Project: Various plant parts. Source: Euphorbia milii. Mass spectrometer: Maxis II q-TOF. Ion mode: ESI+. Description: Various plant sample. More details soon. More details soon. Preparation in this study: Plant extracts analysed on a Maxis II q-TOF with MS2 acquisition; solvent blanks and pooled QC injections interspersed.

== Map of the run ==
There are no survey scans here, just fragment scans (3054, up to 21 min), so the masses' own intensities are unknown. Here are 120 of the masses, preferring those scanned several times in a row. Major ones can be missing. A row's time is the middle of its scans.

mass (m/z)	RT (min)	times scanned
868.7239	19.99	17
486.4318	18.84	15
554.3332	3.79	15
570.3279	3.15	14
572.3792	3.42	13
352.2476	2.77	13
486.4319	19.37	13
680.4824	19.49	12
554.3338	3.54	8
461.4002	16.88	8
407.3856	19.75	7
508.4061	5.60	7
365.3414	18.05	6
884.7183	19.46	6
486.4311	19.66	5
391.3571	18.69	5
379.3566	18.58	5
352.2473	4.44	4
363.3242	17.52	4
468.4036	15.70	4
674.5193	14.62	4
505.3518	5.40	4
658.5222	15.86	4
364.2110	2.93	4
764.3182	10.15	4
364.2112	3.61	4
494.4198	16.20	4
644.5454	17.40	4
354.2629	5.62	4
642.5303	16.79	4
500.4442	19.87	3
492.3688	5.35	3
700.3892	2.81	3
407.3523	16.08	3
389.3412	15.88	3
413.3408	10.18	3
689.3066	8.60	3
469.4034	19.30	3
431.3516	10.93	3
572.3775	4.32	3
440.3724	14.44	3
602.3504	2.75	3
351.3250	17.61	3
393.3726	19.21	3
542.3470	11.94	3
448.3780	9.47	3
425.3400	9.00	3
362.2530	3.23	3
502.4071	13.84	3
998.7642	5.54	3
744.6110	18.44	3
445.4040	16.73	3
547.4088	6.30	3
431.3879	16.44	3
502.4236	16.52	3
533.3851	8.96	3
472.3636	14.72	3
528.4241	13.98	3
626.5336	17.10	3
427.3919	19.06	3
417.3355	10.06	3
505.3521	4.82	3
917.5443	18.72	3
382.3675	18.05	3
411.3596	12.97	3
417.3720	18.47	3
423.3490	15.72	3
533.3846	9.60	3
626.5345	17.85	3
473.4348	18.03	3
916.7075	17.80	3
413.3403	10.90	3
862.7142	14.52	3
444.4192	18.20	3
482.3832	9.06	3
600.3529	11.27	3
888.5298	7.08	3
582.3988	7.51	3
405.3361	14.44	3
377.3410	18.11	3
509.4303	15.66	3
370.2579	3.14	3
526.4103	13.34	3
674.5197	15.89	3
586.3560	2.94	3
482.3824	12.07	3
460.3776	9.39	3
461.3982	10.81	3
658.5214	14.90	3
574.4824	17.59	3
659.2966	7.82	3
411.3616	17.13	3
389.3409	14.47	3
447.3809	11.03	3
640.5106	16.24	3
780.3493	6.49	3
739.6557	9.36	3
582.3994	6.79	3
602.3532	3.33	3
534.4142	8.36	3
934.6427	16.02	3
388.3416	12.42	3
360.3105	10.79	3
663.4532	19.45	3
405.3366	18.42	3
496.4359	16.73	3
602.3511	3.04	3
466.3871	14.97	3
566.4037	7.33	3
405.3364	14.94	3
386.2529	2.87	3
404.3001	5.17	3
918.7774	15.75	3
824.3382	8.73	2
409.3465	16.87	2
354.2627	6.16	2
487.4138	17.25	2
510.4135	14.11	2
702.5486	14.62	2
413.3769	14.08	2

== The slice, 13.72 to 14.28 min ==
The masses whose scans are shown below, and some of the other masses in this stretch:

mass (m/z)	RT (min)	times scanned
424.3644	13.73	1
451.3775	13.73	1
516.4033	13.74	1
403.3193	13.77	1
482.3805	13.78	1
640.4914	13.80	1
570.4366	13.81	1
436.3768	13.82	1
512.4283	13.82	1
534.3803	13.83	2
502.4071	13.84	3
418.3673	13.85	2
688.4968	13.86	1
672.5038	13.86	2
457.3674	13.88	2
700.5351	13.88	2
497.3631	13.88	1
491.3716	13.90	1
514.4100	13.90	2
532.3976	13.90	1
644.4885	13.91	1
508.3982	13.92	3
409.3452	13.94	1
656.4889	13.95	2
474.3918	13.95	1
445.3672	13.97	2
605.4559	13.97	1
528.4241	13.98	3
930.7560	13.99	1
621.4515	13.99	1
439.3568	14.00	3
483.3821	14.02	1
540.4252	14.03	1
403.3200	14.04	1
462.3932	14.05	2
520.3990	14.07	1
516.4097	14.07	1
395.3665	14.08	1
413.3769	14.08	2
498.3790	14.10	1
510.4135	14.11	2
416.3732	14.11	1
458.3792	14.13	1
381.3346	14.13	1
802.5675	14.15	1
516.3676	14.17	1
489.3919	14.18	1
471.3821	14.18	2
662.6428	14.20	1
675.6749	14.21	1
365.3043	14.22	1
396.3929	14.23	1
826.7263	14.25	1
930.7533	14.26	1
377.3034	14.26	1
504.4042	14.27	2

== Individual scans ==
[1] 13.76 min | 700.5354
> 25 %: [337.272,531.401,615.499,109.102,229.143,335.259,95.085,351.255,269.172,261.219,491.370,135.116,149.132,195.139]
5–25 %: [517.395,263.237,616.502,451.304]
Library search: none. No formula scored well. Small ions: 109.102 C8H13+.

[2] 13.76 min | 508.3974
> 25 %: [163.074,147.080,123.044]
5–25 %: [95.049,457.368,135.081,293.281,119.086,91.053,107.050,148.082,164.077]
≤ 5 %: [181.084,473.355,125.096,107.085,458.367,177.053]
C30H54NO5+; most likely C30H50O5 as [M+NH4]+. No structure assigned.
Peaks:
- 293.281 C20H37O+
- 181.084 C10H13O3+
- 163.074 C10H11O2+
- 147.080 C10H11O+
- 135.081 C9H11O+
- 125.096 C8H13O+
- 123.044 C7H7O2+
- 119.086 C9H11+
- 107.085 C8H11+
- 107.050 C7H7O+
- 95.049 C6H7O+
- 91.053 C7H7+

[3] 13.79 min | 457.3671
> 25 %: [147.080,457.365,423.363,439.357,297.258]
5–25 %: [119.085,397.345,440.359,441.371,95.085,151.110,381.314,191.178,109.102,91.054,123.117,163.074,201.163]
Ion formula C30H49O3+; adduct and structure open.
Peaks:
- 457.365 precursor
- 439.357 C30H47O2+ loss of H2O
- 397.345 C28H45O+ loss of C2H4O2
- 381.314 C27H41O+ loss of C3H8O2
- 297.258 C22H33+ loss of C8H16O3
- 201.163 C15H21+
- 191.178 C14H23+
- 163.074 C10H11O2+
- 151.110 C10H15O+
- 147.080 C10H11O+
- 123.117 C9H15+
- 119.085 C9H11+
- 109.102 C8H13+
- 95.085 C7H11+
- 91.054 C7H7+

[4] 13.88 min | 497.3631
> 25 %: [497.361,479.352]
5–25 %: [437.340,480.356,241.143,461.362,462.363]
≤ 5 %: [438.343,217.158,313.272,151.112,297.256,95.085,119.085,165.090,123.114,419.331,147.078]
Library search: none. Ranked ion formulas (unconfirmed): C27H49N2O6+ 0.17. Losses from the precursor: H2O to 479.352, C2H4O2 to 437.340.

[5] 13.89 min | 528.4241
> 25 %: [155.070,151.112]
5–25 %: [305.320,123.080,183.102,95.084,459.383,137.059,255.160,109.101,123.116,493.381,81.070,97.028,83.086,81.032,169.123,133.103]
C30H58NO6+; most likely C30H54O6 as [M+NH4]+. No structure assigned. A better scan would help confirm this.
Peaks:
- 305.320 C22H41+
- 255.160 C14H23O4+
- 183.102 C10H15O3+
- 169.123 C10H17O2+
- 155.070 C8H11O3+
- 151.112 C10H15O+
- 137.059 C8H9O2+
- 123.116 C9H15+
- 123.080 C8H11O+
- 109.101 C8H13+
- 97.028 C5H5O2+
- 95.084 C7H11+
- 83.086 C6H11+
- 81.070 C6H9+
- 81.032 C5H5O+

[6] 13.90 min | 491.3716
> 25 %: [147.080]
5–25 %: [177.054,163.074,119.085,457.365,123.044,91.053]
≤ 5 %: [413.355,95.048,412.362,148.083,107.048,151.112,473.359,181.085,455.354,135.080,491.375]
Best ion formula, uncertain: C30H51O5+.
Peaks:
- 491.375 precursor
- 177.054 C10H9O3+
- 163.074 C10H11O2+
- 147.080 C10H11O+
- 123.044 C7H7O2+
- 119.085 C9H11+
- 95.048 C6H7O+
- 91.053 C7H7+

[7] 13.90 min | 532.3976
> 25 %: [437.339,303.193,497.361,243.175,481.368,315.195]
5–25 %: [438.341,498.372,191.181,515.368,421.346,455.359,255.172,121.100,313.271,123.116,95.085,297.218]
Best ion formula, uncertain: C32H54NO5+.
Candidates for C32H50O5 [M+NH4]+, with the chance of each:
- Tsugaric acid C, C=C(C)C(O)CCC(C(=O)O)C1CCC2(C)C3=C(CCC12C)C1(C)CCC(OC(C)=O)C(C)(C)C1CC3, p=0.10
- C=C(C)C1CCC2C3(C)CCC(C(CC=CC(C)(C)O)COC(C)=O)C3(C)CCC23CC13CCC(=O)O, p=0.03
- something else, p=0.87
Peaks:
- 515.368 C32H51O5+ loss of NH3
- 497.361 C32H49O4+ loss of H2O + NH3
- 437.339 C30H45O2+
- 421.346 C30H45O+
- 315.195 C20H27O3+
- 313.271 C19H37O3+
- 303.193 C19H27O3+
- 297.218 C21H29O+
- 255.172 C18H23O+
- 243.175 C17H23O+
- 191.181 C14H23+
- 123.116 C9H15+
- 95.085 C7H11+

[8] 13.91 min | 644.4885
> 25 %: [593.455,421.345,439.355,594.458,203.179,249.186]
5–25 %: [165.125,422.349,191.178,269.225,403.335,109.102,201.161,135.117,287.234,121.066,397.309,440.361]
Best ion formula, uncertain: C39H66NO6+.
Peaks:
- 439.355 C30H47O2+
- 421.345 C30H45O+
- 397.309 C27H41O2+
- 287.234 C20H31O+
- 269.225 C20H29+
- 249.186 C16H25O2+
- 203.179 C15H23+
- 201.161 C15H21+
- 191.178 C14H23+
- 165.125 C11H17O+
- 135.117 C10H15+
- 121.066 C8H9O+
- 109.102 C8H13+

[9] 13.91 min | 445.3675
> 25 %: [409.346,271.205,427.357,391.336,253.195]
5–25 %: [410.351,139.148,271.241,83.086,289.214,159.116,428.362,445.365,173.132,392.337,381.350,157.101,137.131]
C29H49O3+; most likely C29H48O3 as [M+H]+. No structure assigned.
Peaks:
- 445.365 precursor
- 427.357 C29H47O2+ loss of H2O
- 409.346 C29H45O+ loss of 2 H2O
- 391.336 C29H43+ loss of 3 H2O
- 381.350 C28H45+ loss of CH2O2 + H2O
- 289.214 C19H29O2+ loss of C10H20O
- 271.241 C20H31+ loss of C9H18O3
- 271.205 C19H27O+ loss of C10H22O2
- 173.132 C13H17+
- 159.116 C12H15+
- 157.101 C12H13+
- 139.148 C10H19+
- 137.131 C10H17+
- 83.086 C6H11+

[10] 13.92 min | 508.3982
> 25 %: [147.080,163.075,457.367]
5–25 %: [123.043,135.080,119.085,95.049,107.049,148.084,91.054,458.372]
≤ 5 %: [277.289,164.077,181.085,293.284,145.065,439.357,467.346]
C30H54NO5+; most likely C30H50O5 as [M+NH4]+. No structure assigned.
Peaks:
- 277.289 C20H37+
- 163.075 C10H11O2+
- 147.080 C10H11O+
- 135.080 C9H11O+
- 123.043 C7H7O2+
- 119.085 C9H11+
- 107.049 C7H7O+
- 95.049 C6H7O+
- 91.054 C7H7+

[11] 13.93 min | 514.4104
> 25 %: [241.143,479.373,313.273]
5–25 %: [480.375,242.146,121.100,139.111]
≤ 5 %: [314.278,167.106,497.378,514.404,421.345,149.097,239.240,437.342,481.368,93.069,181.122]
Best ion formula, uncertain: C29H56NO6+.
Peaks:
- 514.404 precursor
- 497.378 C29H53O6+ loss of NH3
- 479.373 C29H51O5+ loss of H2O + NH3
- 313.273 C19H37O3+
- 241.143 C13H21O4+
- 167.106 C10H15O2+
- 139.111 C9H15O+

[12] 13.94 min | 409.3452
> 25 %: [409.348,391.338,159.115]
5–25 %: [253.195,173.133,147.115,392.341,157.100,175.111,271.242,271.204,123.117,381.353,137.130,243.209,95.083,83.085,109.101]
Best ion formula, uncertain: C29H45O+.
Peaks:
- 409.348 precursor
- 391.338 C29H43+ loss of H2O
- 381.353 C28H45+ loss of CO
- 271.242 C20H31+ loss of C9H14O
- 271.204 C19H27O+ loss of C10H18
- 253.195 C19H25+ loss of C10H20O
- 243.209 C18H27+ loss of C11H18O
- 175.111 C12H15O+
- 173.133 C13H17+
- 159.115 C12H15+
- 157.100 C12H13+
- 147.115 C11H15+
- 123.117 C9H15+
- 109.101 C8H13+
- 95.083 C7H11+
- 83.085 C6H11+

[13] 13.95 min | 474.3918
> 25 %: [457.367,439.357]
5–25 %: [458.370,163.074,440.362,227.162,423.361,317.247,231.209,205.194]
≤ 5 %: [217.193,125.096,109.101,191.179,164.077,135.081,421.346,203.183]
C30H52NO3+; most likely C30H48O3 as [M+NH4]+. No structure assigned.
Peaks:
- 457.367 C30H49O3+ loss of NH3
- 439.357 C30H47O2+ loss of H2O + NH3
- 317.247 C21H33O2+ loss of C9H19NO
- 231.209 C17H27+
- 227.162 C13H23O3+
- 217.193 C16H25+
- 205.194 C15H25+
- 163.074 C10H11O2+
- 125.096 C8H13O+

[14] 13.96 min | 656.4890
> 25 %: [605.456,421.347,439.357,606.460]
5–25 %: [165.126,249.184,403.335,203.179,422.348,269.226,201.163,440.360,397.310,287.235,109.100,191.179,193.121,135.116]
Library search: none. Ranked ion formulas (unconfirmed): C40H66NO6+ 0.18.

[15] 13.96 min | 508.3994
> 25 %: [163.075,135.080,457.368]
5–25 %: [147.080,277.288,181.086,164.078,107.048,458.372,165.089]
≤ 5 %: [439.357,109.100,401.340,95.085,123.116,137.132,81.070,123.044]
C30H54NO5+; most likely C30H50O5 as [M+NH4]+. No structure assigned.
Peaks:
- 401.340 C27H45O2+ loss of C3H9NO3
- 277.288 C20H37+
- 181.086 C10H13O3+
- 165.089 C10H13O2+
- 163.075 C10H11O2+
- 147.080 C10H11O+
- 135.080 C9H11O+
- 109.100 C8H13+
- 107.048 C7H7O+

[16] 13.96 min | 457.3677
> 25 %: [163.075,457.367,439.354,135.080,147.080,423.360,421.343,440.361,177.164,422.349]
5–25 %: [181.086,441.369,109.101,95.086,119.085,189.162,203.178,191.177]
Ion formula C30H49O3+; adduct and structure open.
Peaks:
- 457.367 precursor
- 439.354 C30H47O2+ loss of H2O
- 421.343 C30H45O+ loss of 2 H2O
- 203.178 C15H23+
- 191.177 C14H23+
- 189.162 C14H21+
- 181.086 C10H13O3+
- 177.164 C13H21+
- 163.075 C10H11O2+
- 147.080 C10H11O+
- 135.080 C9H11O+
- 119.085 C9H11+
- 109.101 C8H13+
- 95.086 C7H11+

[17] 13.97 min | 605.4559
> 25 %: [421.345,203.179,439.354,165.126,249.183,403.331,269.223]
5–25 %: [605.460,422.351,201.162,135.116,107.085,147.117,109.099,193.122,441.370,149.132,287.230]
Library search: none. Ranked ion formulas (unconfirmed): C40H61O4+ 0.39.

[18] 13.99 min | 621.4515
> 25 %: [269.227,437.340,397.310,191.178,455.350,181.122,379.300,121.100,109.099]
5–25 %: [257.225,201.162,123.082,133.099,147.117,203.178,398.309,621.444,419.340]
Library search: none. No formula scored well. Small ions: 123.082 C8H11O+.

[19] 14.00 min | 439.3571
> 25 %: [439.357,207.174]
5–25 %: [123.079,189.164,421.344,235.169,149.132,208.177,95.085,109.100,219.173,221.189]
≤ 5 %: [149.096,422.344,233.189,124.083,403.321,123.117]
Ion formula C30H47O2+; adduct and structure open. A better scan would help confirm this.
Peaks:
- 439.357 precursor
- 421.344 C30H45O+ loss of H2O
- 235.169 C15H23O2+
- 233.189 C16H25O+
- 221.189 C15H25O+
- 219.173 C15H23O+
- 207.174 C14H23O+
- 189.164 C14H21+
- 149.096 C10H13O+
- 123.117 C9H15+
- 123.079 C8H11O+
- 109.100 C8H13+
- 95.085 C7H11+

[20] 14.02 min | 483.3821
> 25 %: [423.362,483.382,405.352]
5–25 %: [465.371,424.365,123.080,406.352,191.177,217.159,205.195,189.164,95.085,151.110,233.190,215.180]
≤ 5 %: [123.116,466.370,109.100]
C32H51O3+; most likely C32H50O3 as [M+H]+. No structure assigned.
Peaks:
- 483.382 precursor
- 465.371 C32H49O2+ loss of H2O
- 423.362 C30H47O+ loss of C2H4O2
- 405.352 C30H45+ loss of C2H6O3
- 233.190 C16H25O+
- 217.159 C15H21O+
- 215.180 C16H23+
- 205.195 C15H25+
- 191.177 C14H23+
- 189.164 C14H21+
- 151.110 C10H15O+
- 123.116 C9H15+
- 123.080 C8H11O+
- 109.100 C8H13+
- 95.085 C7H11+

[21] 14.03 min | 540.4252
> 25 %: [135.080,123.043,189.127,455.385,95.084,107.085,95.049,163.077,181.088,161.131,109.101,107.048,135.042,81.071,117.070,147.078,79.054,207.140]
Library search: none. No formula scored well. Small ions: 81.071 C6H9+.

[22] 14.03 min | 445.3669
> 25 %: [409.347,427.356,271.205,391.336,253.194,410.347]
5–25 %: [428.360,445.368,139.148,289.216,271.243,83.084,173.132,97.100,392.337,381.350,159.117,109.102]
Ion formula C29H49O3+; adduct and structure open. Likely class: Steroids and steroid derivatives.
Peaks:
- 445.368 precursor
- 427.356 C29H47O2+ loss of H2O
- 409.347 C29H45O+ loss of 2 H2O
- 391.336 C29H43+ loss of 3 H2O
- 381.350 C28H45+ loss of CH2O2 + H2O
- 289.216 C19H29O2+ loss of C10H20O
- 271.243 C20H31+ loss of C9H18O3
- 271.205 C19H27O+ loss of C10H22O2
- 173.132 C13H17+
- 159.117 C12H15+
- 139.148 C10H19+
- 109.102 C8H13+
- 97.100 C7H13+
- 83.084 C6H11+

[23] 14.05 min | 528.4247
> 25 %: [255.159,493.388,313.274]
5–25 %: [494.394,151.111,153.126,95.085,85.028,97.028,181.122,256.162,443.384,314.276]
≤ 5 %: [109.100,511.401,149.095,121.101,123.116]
Best ion formula, uncertain: C30H58NO6+.
Peaks:
- 511.401 C30H55O6+ loss of NH3
- 493.388 C30H53O5+ loss of H2O + NH3
- 313.274 C19H37O3+
- 255.159 C14H23O4+
- 181.122 C11H17O2+
- 153.126 C10H17O+
- 151.111 C10H15O+
- 149.095 C10H13O+
- 109.100 C8H13+
- 97.028 C5H5O2+
- 95.085 C7H11+
- 85.028 C4H5O2+

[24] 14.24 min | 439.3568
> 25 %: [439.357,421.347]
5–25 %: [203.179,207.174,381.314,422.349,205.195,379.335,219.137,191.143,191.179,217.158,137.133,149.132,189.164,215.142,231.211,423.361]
Ion formula C30H47O2+; adduct and structure open.
Peaks:
- 439.357 precursor
- 421.347 C30H45O+ loss of H2O
- 381.314 C27H41O+ loss of C3H6O
- 379.335 C28H43+ loss of C2H4O2
- 231.211 C17H27+
- 219.137 C14H19O2+
- 217.158 C15H21O+
- 215.142 C15H19O+
- 207.174 C14H23O+
- 205.195 C15H25+
- 203.179 C15H23+
- 191.179 C14H23+
- 191.143 C13H19O+
- 189.164 C14H21+
- 137.133 C10H17+

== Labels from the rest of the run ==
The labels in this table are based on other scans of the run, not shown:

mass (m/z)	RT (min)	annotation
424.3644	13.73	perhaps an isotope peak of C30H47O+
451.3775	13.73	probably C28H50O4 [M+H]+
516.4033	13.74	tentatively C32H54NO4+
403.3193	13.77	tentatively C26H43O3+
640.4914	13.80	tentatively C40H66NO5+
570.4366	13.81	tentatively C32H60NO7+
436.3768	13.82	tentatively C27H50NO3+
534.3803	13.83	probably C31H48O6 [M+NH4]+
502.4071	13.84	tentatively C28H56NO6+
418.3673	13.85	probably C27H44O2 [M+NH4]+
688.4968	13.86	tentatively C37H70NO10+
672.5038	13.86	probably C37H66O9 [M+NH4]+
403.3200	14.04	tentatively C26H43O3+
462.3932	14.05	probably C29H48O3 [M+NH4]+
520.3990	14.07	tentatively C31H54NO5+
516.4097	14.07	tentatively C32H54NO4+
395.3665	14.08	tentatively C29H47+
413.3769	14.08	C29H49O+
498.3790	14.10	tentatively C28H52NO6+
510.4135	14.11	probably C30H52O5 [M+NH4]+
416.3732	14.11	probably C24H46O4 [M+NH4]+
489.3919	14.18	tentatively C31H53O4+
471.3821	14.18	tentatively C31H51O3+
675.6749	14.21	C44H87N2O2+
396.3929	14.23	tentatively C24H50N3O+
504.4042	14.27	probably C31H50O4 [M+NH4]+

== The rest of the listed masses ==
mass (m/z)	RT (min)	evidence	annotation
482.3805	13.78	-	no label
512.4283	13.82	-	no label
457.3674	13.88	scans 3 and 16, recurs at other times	C30H49O3+ (perhaps background, or a peak's tail)
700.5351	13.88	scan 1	no label
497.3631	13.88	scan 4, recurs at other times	no label (perhaps background, or a peak's tail)
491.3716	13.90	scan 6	tentatively C30H51O5+
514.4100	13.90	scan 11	tentatively C29H56NO6+
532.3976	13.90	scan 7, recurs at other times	tentatively C32H54NO5+ (perhaps background, or a peak's tail)
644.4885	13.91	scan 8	tentatively C39H66NO6+
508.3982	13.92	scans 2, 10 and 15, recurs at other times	probably C30H50O5 [M+NH4]+ (perhaps background, or a peak's tail)
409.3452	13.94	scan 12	tentatively C29H45O+
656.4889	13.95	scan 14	no label
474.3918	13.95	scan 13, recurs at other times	probably C30H48O3 [M+NH4]+ (perhaps background, or a peak's tail)
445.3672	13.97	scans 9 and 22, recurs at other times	probably C29H48O3 [M+H]+ (perhaps background, or a peak's tail)
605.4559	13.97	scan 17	no label
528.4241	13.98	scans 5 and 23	probably C30H54O6 [M+NH4]+
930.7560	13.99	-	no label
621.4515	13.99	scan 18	no label
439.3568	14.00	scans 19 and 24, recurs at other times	probably C30H47O2+ (perhaps background, or a peak's tail)
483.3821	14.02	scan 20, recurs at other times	probably C32H50O3 [M+H]+ (perhaps background, or a peak's tail)
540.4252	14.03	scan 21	no label
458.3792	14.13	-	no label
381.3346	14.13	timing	probably [M+H-H2O]+ of the molecule that gives 416.3732 (C24H46O4)
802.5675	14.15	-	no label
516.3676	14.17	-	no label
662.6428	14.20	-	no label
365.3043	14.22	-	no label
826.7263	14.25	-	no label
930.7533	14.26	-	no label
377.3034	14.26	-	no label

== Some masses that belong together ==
- At 14.11 min, 2 masses probably come from one molecule, C24H46O4: 416.3732 [M+NH4]+ and 381.3346 [M+H-H2O]+.